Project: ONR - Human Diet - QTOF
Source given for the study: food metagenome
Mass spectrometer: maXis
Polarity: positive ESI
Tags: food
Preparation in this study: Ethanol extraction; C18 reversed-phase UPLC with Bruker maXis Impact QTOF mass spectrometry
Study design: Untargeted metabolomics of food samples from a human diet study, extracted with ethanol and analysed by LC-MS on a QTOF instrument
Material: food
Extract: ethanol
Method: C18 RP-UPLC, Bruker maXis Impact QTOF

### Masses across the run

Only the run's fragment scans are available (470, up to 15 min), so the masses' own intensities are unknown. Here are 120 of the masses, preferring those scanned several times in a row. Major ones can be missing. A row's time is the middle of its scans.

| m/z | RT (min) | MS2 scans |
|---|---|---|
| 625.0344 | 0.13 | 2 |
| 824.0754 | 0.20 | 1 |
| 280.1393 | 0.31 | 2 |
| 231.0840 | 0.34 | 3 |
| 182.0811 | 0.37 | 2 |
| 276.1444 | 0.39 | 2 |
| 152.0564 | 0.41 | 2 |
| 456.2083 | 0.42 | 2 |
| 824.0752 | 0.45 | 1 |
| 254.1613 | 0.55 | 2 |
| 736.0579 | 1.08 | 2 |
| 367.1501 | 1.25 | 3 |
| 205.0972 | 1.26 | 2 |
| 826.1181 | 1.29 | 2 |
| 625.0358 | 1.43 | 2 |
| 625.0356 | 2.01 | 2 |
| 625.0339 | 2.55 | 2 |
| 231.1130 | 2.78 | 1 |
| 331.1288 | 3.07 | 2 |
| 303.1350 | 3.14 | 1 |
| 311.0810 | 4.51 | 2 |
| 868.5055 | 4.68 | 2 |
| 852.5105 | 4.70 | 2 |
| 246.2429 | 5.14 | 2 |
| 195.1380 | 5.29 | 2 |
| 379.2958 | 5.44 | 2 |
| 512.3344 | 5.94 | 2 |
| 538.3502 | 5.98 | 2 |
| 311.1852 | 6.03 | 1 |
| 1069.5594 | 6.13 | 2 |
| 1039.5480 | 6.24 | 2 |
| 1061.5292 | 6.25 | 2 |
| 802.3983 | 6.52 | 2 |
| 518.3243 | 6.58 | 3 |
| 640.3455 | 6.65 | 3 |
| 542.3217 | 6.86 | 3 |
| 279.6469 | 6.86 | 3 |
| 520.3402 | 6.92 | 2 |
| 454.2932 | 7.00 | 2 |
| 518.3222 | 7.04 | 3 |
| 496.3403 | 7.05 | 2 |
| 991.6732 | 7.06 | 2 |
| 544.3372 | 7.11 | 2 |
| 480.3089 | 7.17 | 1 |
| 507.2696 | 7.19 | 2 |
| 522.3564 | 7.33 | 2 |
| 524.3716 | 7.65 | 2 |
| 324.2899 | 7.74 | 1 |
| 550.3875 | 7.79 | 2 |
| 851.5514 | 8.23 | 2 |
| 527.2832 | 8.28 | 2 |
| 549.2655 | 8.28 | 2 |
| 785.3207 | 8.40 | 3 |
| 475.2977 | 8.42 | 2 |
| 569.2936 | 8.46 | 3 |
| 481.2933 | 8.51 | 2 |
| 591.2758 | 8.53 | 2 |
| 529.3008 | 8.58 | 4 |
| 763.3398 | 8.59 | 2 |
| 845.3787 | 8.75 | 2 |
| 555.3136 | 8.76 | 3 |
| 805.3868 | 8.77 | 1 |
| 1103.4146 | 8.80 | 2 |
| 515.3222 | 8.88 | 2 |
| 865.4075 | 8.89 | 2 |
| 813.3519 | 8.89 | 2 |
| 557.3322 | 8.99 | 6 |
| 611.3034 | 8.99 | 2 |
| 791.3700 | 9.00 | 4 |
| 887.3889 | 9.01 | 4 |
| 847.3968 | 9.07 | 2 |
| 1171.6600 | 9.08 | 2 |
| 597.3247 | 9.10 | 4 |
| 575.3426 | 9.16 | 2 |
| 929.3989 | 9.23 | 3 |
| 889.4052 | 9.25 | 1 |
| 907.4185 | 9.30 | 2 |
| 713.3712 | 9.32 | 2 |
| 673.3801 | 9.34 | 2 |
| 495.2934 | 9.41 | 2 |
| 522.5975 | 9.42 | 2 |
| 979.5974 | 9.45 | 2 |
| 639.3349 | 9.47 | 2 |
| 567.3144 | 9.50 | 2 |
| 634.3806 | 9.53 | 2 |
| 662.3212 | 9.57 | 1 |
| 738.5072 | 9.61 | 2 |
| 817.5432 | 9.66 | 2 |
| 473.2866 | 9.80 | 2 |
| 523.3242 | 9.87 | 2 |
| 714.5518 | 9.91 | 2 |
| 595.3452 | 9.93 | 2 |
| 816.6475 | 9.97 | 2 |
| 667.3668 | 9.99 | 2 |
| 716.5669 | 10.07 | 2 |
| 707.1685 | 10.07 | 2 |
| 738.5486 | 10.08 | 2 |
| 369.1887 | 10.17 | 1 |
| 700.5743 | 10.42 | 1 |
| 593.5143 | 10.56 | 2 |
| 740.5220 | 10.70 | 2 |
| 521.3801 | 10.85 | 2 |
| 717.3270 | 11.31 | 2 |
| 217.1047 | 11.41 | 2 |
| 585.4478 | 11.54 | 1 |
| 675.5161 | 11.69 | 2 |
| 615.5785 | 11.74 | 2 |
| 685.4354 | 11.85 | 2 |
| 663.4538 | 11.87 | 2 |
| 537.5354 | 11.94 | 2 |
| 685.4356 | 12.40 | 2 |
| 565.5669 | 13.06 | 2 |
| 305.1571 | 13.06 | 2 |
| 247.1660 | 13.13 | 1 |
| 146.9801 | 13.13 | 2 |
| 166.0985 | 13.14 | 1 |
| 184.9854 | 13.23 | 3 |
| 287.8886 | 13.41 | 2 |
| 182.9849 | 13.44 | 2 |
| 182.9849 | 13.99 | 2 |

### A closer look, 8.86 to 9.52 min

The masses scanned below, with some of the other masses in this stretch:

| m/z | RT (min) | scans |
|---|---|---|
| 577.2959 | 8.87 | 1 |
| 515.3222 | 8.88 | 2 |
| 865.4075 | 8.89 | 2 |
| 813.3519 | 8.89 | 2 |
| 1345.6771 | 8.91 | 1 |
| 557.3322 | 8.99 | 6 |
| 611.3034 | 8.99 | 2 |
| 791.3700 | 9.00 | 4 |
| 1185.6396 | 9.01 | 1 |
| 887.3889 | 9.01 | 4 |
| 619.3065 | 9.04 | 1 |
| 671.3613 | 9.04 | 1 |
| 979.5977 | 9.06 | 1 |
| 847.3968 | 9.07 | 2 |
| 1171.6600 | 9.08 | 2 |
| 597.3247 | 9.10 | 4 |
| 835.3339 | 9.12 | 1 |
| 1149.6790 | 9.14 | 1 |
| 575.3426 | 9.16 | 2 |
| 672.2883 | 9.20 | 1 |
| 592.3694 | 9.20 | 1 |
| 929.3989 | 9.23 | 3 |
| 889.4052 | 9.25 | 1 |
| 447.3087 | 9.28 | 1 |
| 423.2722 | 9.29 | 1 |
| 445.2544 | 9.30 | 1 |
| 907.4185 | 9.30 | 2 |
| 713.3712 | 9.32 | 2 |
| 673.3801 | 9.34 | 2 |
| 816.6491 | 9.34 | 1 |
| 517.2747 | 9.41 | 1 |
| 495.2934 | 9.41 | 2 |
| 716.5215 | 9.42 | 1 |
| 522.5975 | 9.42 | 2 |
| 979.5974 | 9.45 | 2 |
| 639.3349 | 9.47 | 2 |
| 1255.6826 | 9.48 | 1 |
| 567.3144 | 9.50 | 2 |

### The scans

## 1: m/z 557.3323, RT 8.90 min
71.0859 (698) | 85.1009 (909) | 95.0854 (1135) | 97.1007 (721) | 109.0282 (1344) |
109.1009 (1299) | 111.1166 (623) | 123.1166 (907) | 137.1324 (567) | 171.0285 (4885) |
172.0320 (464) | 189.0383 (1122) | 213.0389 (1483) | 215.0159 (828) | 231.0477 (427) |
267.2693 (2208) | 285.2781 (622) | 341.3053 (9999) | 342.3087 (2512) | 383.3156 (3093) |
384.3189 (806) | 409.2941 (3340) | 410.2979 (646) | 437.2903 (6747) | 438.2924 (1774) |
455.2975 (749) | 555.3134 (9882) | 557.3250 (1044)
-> Ion C29H49O10+, likely [M+H]+ of C29H48O10; structure open.
Fragment ions: 71.0859 = C5H11+; 85.1009 = C6H13+; 95.0854 = C7H11+; 97.1007 = C7H13+; 109.0282 = C6H5O2+; 109.1009 = C8H13+; 111.1166 = C8H15+; 123.1166 = C9H15+; 137.1324 = C10H17+; 171.0285 = C7H7O5+; 189.0383 = C7H9O6+; 213.0389 = C9H9O6+; 285.2781 = C18H37O2+; 341.3053 = C21H41O3+; 383.3156 = C23H43O4+ (C6H6O6 lost); 409.2941 = C24H41O5+ (C5H8O5 lost); 437.2903 = C25H41O6+ (C4H8O4 lost); 557.3250 = C29H49O10+ precursor
Candidates for C29H50O11 [M+H-H2O]+, with the chance of each: CCCCCCCCCCCCCCCCCC(=O)OCC(O)COC(=O)C(OC(C)=O)C(OC(C)=O)C(=O)O 0.08; CCCCCCCCCCCCCCCCCC(=O)OCC(CO)OC(=O)C(OC(C)=O)C(OC(C)=O)C(=O)O 0.04; something else 0.88

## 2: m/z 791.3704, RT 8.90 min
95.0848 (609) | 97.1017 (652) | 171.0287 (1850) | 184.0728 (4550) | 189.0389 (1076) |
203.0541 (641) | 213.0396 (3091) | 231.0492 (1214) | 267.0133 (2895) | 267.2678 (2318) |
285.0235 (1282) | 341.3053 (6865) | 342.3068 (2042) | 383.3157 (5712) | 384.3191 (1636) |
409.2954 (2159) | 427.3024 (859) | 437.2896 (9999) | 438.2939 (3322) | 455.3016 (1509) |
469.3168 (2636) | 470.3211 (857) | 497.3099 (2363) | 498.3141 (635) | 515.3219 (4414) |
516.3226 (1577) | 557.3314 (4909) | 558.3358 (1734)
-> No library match. No formula scored well. Fragments with one fitting formula: 171.0287 C7H7O5+, 95.0848 C7H11+.

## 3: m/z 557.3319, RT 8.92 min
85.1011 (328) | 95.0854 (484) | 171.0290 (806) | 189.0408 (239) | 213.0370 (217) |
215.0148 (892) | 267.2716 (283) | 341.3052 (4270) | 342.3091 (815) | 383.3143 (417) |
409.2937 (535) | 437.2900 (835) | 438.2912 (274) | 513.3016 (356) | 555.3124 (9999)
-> Tentative composition C29H49O10+. This scan alone may not settle the call.

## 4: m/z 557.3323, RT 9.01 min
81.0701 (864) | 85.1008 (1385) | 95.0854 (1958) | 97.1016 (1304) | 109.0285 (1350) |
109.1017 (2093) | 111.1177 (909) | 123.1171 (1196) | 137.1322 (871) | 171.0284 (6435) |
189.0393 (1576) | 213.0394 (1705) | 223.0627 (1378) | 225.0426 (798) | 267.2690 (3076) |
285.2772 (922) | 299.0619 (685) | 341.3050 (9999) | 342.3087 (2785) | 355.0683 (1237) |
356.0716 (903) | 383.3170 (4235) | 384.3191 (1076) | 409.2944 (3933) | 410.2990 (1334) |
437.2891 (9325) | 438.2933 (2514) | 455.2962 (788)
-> Ion C29H49O10+, likely [M+H]+ of C29H48O10; structure open.
Fragment ions: 81.0701 = C6H9+; 85.1008 = C6H13+; 95.0854 = C7H11+; 97.1016 = C7H13+; 109.0285 = C6H5O2+; 109.1017 = C8H13+; 123.1171 = C9H15+; 137.1322 = C10H17+; 171.0284 = C7H7O5+; 189.0393 = C7H9O6+; 213.0394 = C9H9O6+; 341.3050 = C21H41O3+; 409.2944 = C24H41O5+ (C5H8O5 lost); 437.2891 = C25H41O6+ (C4H8O4 lost)
Candidates for C29H50O11 [M+H-H2O]+, with the chance of each: CCCCCCCCCCCCCCCCCC(=O)OCC(O)COC(=O)C(OC(C)=O)C(OC(C)=O)C(=O)O 0.08; CCCCCCCCCCCCCCCCCC(=O)OCC(CO)OC(=O)C(OC(C)=O)C(OC(C)=O)C(=O)O 0.04; something else 0.88

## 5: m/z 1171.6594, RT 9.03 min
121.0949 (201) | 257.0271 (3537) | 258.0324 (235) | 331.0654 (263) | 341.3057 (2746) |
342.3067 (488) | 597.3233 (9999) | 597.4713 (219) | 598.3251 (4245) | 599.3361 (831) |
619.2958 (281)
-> Composition C58H100NaO22+; not identified further. Another ion of the same compound would help confirm this. Much of the strong signal is not assigned to this ion.

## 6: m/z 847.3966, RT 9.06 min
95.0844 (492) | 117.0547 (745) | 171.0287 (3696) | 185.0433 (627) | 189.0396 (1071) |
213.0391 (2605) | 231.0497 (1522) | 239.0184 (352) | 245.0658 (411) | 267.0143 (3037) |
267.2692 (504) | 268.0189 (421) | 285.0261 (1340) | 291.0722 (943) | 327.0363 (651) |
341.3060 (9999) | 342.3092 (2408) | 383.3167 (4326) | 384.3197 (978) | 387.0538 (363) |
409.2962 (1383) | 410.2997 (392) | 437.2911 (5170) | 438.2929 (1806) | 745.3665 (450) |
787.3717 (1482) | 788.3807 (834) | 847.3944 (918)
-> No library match. No formula scored well. Precursor loses C2H4O2 to 787.3717. Fragments with one fitting formula: 171.0287 C7H7O5+, 117.0547 C5H9O3+.

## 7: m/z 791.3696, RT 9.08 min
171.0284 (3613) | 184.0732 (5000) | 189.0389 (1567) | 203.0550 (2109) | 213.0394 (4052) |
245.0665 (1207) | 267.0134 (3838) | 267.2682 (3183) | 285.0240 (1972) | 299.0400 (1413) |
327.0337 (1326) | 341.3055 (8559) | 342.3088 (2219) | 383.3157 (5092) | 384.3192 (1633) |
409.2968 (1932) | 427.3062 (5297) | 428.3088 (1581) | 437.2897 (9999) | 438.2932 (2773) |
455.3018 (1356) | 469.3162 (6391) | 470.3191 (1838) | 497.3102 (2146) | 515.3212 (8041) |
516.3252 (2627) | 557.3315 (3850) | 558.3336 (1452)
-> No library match. No formula scored well. Fragments with one fitting formula: 171.0284 C7H7O5+.

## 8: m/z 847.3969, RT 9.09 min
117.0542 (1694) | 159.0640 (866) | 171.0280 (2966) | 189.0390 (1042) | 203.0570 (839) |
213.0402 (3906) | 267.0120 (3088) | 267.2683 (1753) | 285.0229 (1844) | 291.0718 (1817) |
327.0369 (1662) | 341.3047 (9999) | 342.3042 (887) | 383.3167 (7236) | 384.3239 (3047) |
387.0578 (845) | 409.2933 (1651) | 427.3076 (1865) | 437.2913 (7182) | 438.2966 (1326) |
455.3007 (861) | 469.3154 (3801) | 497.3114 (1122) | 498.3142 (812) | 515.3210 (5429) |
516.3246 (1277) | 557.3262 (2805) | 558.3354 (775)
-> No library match. No formula scored well. Fragments with one fitting formula: 117.0542 C5H9O3+.

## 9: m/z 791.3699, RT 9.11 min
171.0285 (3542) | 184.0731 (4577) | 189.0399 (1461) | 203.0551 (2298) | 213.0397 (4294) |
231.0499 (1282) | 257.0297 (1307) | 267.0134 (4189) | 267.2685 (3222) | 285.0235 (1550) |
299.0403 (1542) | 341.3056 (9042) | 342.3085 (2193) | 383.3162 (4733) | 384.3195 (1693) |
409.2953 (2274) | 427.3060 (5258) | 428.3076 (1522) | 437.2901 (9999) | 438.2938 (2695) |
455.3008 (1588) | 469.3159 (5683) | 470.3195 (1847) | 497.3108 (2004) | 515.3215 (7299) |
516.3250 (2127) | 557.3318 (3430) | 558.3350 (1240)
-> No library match. No formula scored well. Fragments with one fitting formula: 171.0285 C7H7O5+.

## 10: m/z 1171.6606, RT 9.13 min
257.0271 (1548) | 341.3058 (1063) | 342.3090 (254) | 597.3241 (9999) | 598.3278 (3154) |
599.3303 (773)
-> Composition C58H100NaO22+; not identified further. Another ion of the same compound would help confirm this. Much of the strong signal is not assigned to this ion.

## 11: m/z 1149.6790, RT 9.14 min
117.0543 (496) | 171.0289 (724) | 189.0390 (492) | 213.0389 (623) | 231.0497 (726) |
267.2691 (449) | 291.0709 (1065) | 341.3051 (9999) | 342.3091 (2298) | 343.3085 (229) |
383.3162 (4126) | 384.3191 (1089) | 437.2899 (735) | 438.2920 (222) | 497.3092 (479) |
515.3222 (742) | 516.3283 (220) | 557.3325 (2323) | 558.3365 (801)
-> Tentative composition C58H101O22+.
Fragment ions: 117.0543 = C5H9O3+; 171.0289 = C7H7O5+; 189.0390 = C7H9O6+; 213.0389 = C9H9O6+; 231.0497 = C9H11O7+; 291.0709 = C11H15O9+; 341.3051 = C21H41O3+; 437.2899 = C25H41O6+; 497.3092 = C27H45O8+; 515.3222 = C27H47O9+
Candidates for C29H50O11 [2M+H]+, with the chance of each: CCCCCCCCCCCCCCCCCC(=O)OCC(CO)OC(=O)C(OC(C)=O)C(OC(C)=O)C(=O)O 0.09; CCCCCCCCCCCCCCCCCC(=O)OCC(COC(=O)CC(O)(CC(=O)O)C(=O)O)OC(C)=O (in silico) 0.03; something else 0.88

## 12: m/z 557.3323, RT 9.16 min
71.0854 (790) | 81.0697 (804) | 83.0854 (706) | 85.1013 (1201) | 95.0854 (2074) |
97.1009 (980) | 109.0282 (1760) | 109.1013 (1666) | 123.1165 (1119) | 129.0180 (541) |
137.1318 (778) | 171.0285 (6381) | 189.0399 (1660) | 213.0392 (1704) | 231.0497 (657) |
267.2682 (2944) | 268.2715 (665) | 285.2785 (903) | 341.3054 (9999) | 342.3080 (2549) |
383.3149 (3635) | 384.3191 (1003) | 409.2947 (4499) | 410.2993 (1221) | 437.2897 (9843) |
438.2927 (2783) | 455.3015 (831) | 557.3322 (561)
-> Ion C29H49O10+, likely [M+H]+ of C29H48O10; structure open.
Fragment ions: 71.0854 = C5H11+; 81.0697 = C6H9+; 83.0854 = C6H11+; 85.1013 = C6H13+; 95.0854 = C7H11+; 97.1009 = C7H13+; 109.0282 = C6H5O2+; 109.1013 = C8H13+; 123.1165 = C9H15+; 129.0180 = C5H5O4+; 137.1318 = C10H17+; 171.0285 = C7H7O5+; 189.0399 = C7H9O6+; 213.0392 = C9H9O6+; 231.0497 = C9H11O7+; 267.2682 = C18H35O+; 285.2785 = C18H37O2+; 341.3054 = C21H41O3+; 383.3149 = C23H43O4+ (C6H6O6 lost); 409.2947 = C24H41O5+ (C5H8O5 lost); 437.2897 = C25H41O6+ (C4H8O4 lost); 557.3322 = C29H49O10+ precursor
Candidates for C29H50O11 [M+H-H2O]+, with the chance of each: CCCCCCCCCCCCCCCCCC(=O)OCC(O)COC(=O)C(OC(C)=O)C(OC(C)=O)C(=O)O 0.08; CCCCCCCCCCCCCCCCCC(=O)OCC(CO)OC(=O)C(OC(C)=O)C(OC(C)=O)C(=O)O 0.04; something else 0.88

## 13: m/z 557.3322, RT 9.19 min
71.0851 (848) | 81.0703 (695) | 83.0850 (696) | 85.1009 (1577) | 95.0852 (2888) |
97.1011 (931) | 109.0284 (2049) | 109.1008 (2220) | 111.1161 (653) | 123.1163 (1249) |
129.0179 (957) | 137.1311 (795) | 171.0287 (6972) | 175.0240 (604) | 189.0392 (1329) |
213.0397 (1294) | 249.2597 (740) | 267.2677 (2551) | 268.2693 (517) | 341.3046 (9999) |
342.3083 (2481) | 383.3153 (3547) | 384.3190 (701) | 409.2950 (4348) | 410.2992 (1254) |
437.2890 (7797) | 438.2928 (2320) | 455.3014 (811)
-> Ion C29H49O10+, likely [M+H]+ of C29H48O10; structure open.
Fragment ions: 71.0851 = C5H11+; 81.0703 = C6H9+; 83.0850 = C6H11+; 85.1009 = C6H13+; 95.0852 = C7H11+; 97.1011 = C7H13+; 109.0284 = C6H5O2+; 109.1008 = C8H13+; 111.1161 = C8H15+; 123.1163 = C9H15+; 129.0179 = C5H5O4+; 171.0287 = C7H7O5+; 175.0240 = C6H7O6+; 189.0392 = C7H9O6+; 213.0397 = C9H9O6+; 267.2677 = C18H35O+; 341.3046 = C21H41O3+; 383.3153 = C23H43O4+ (C6H6O6 lost); 409.2950 = C24H41O5+ (C5H8O5 lost); 437.2890 = C25H41O6+ (C4H8O4 lost)
Candidates for C29H50O11 [M+H-H2O]+, with the chance of each: CCCCCCCCCCCCCCCCCC(=O)OCC(O)COC(=O)C(OC(C)=O)C(OC(C)=O)C(=O)O 0.08; CCCCCCCCCCCCCCCCCC(=O)OCC(CO)OC(=O)C(OC(C)=O)C(OC(C)=O)C(=O)O 0.04; something else 0.88

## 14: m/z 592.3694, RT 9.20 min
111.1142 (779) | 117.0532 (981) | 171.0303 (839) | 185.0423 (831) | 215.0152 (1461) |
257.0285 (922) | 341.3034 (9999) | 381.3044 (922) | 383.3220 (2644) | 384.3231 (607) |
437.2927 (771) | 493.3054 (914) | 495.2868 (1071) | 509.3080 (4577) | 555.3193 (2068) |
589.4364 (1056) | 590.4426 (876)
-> Composition C29H54NO11+; not identified further. Another ion of the same compound would help confirm this.

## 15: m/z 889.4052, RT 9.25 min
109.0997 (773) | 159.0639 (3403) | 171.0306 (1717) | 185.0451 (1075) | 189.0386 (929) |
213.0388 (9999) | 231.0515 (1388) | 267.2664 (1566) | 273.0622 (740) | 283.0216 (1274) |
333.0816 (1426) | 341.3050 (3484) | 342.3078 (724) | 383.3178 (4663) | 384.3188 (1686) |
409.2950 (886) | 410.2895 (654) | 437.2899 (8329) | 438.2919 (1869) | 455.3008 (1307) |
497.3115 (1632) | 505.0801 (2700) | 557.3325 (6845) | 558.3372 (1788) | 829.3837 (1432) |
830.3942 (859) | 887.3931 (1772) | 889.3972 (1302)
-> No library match. No formula scored well. Precursor loses C2H4O2 to 829.3837.

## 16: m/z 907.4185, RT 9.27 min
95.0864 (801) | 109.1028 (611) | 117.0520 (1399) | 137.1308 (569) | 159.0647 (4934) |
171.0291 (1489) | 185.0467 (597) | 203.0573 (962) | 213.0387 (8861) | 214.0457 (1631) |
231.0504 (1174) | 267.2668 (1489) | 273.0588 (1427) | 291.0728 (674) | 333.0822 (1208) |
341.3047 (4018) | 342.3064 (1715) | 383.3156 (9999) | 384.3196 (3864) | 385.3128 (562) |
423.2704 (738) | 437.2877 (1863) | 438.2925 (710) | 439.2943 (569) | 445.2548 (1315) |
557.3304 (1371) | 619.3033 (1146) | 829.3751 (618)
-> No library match. No formula scored well. Fragments with one fitting formula: 171.0291 C7H7O5+, 159.0647 C7H11O4+.

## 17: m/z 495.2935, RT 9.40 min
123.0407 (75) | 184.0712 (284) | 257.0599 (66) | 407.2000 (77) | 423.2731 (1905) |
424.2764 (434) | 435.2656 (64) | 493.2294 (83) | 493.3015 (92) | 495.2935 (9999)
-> Tentative composition C25H44NaO8+.
Fragment ions: 423.2731 = C24H39O6+; 495.2935 = C25H44NaO8+ precursor

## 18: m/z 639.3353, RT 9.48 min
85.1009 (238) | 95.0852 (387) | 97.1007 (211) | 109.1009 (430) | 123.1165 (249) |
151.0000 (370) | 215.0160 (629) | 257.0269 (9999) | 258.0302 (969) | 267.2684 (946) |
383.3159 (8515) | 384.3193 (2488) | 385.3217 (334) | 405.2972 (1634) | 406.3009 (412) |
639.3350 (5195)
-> [M+Na]+ of C31H52O12; a weak lead is CCCCCCCCCCCCCCCCCC(=O)OCC(COC(=O)C(OC(C)=O)C(OC(C)=O)C(=O)O)OC(C)=O or something close to it. Likely class: Carboxylic acids and derivatives.
Fragment ions: 109.1009 = C8H13+; 215.0160 = C6H8NaO7+; 257.0269 = C8H10NaO8+; 267.2684 = C18H35O+; 383.3159 = C23H43O4+; 405.2972 = C23H42NaO4+; 639.3350 = C31H52NaO12+ precursor

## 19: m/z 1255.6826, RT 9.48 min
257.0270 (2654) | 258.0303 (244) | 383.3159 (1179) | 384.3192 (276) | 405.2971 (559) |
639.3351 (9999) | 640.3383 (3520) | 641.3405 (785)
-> Comes out with scan 18, and the two masses fit one molecule, C31H52O12, as [M+Na]+ there and [2M+Na]+ here. The ion is then C62H104NaO24+.

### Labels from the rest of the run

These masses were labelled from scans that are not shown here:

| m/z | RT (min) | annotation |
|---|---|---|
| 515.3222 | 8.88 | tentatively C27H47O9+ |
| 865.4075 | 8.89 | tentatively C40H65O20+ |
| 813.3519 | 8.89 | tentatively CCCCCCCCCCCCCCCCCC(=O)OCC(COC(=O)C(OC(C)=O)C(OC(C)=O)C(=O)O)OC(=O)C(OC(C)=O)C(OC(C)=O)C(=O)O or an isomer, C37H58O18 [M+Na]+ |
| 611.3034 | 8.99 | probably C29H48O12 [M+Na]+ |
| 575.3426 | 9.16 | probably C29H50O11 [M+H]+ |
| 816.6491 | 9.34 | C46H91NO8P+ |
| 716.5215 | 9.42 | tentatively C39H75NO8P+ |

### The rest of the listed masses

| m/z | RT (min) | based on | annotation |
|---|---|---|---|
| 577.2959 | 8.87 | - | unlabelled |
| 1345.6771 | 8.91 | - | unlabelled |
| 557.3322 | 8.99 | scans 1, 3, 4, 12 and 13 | probably C29H48O10 [M+H]+ |
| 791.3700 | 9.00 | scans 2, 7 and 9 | unlabelled |
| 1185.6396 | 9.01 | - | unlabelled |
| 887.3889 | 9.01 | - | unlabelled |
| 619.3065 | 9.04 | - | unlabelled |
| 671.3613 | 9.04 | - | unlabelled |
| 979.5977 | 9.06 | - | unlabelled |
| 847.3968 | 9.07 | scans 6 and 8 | unlabelled |
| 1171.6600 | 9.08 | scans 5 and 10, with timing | probably [2M+Na]+ of the molecule that gives 575.3426 (C29H50O11) |
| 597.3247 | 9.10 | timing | probably [M+Na]+ of the molecule that gives 575.3426 (C29H50O11) |
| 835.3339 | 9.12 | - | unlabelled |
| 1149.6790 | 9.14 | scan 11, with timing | probably [2M+H]+ of the molecule that gives 575.3426 (C29H50O11) |
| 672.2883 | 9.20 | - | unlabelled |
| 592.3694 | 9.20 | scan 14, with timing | probably [M+NH4]+ of the molecule that gives 575.3426 (C29H50O11) |
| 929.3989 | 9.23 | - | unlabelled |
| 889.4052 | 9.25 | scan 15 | unlabelled |
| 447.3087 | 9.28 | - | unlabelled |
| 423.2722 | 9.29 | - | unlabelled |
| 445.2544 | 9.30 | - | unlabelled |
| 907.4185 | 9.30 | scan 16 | unlabelled |
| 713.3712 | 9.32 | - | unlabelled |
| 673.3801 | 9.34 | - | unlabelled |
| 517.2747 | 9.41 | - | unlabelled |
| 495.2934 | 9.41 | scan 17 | tentatively C25H44NaO8+ |
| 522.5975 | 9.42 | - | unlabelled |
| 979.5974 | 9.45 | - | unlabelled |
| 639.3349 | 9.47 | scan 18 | tentatively CCCCCCCCCCCCCCCCCC(=O)OCC(COC(=O)C(OC(C)=O)C(OC(C)=O)C(=O)O)OC(C)=O or an isomer, C31H52O12 [M+Na]+ |
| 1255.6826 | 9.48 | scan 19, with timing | probably [2M+Na]+ of the molecule that gives 639.3349 (C31H52O12) |
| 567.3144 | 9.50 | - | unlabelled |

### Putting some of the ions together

- At 9.16 min, 5 masses probably come from one molecule, C29H50O11: 575.3426 [M+H]+, 597.3247 [M+Na]+, 592.3694 [M+NH4]+, 1149.6790 [2M+H]+ and 1171.6600 [2M+Na]+.
- At 9.47 min, 2 masses probably come from one molecule, tentatively CCCCCCCCCCCCCCCCCC(=O)OCC(COC(=O)C(OC(C)=O)C(OC(C)=O)C(=O)O)OC(C)=O or an isomer (C31H52O12): 639.3349 [M+Na]+ and 1255.6826 [2M+Na]+.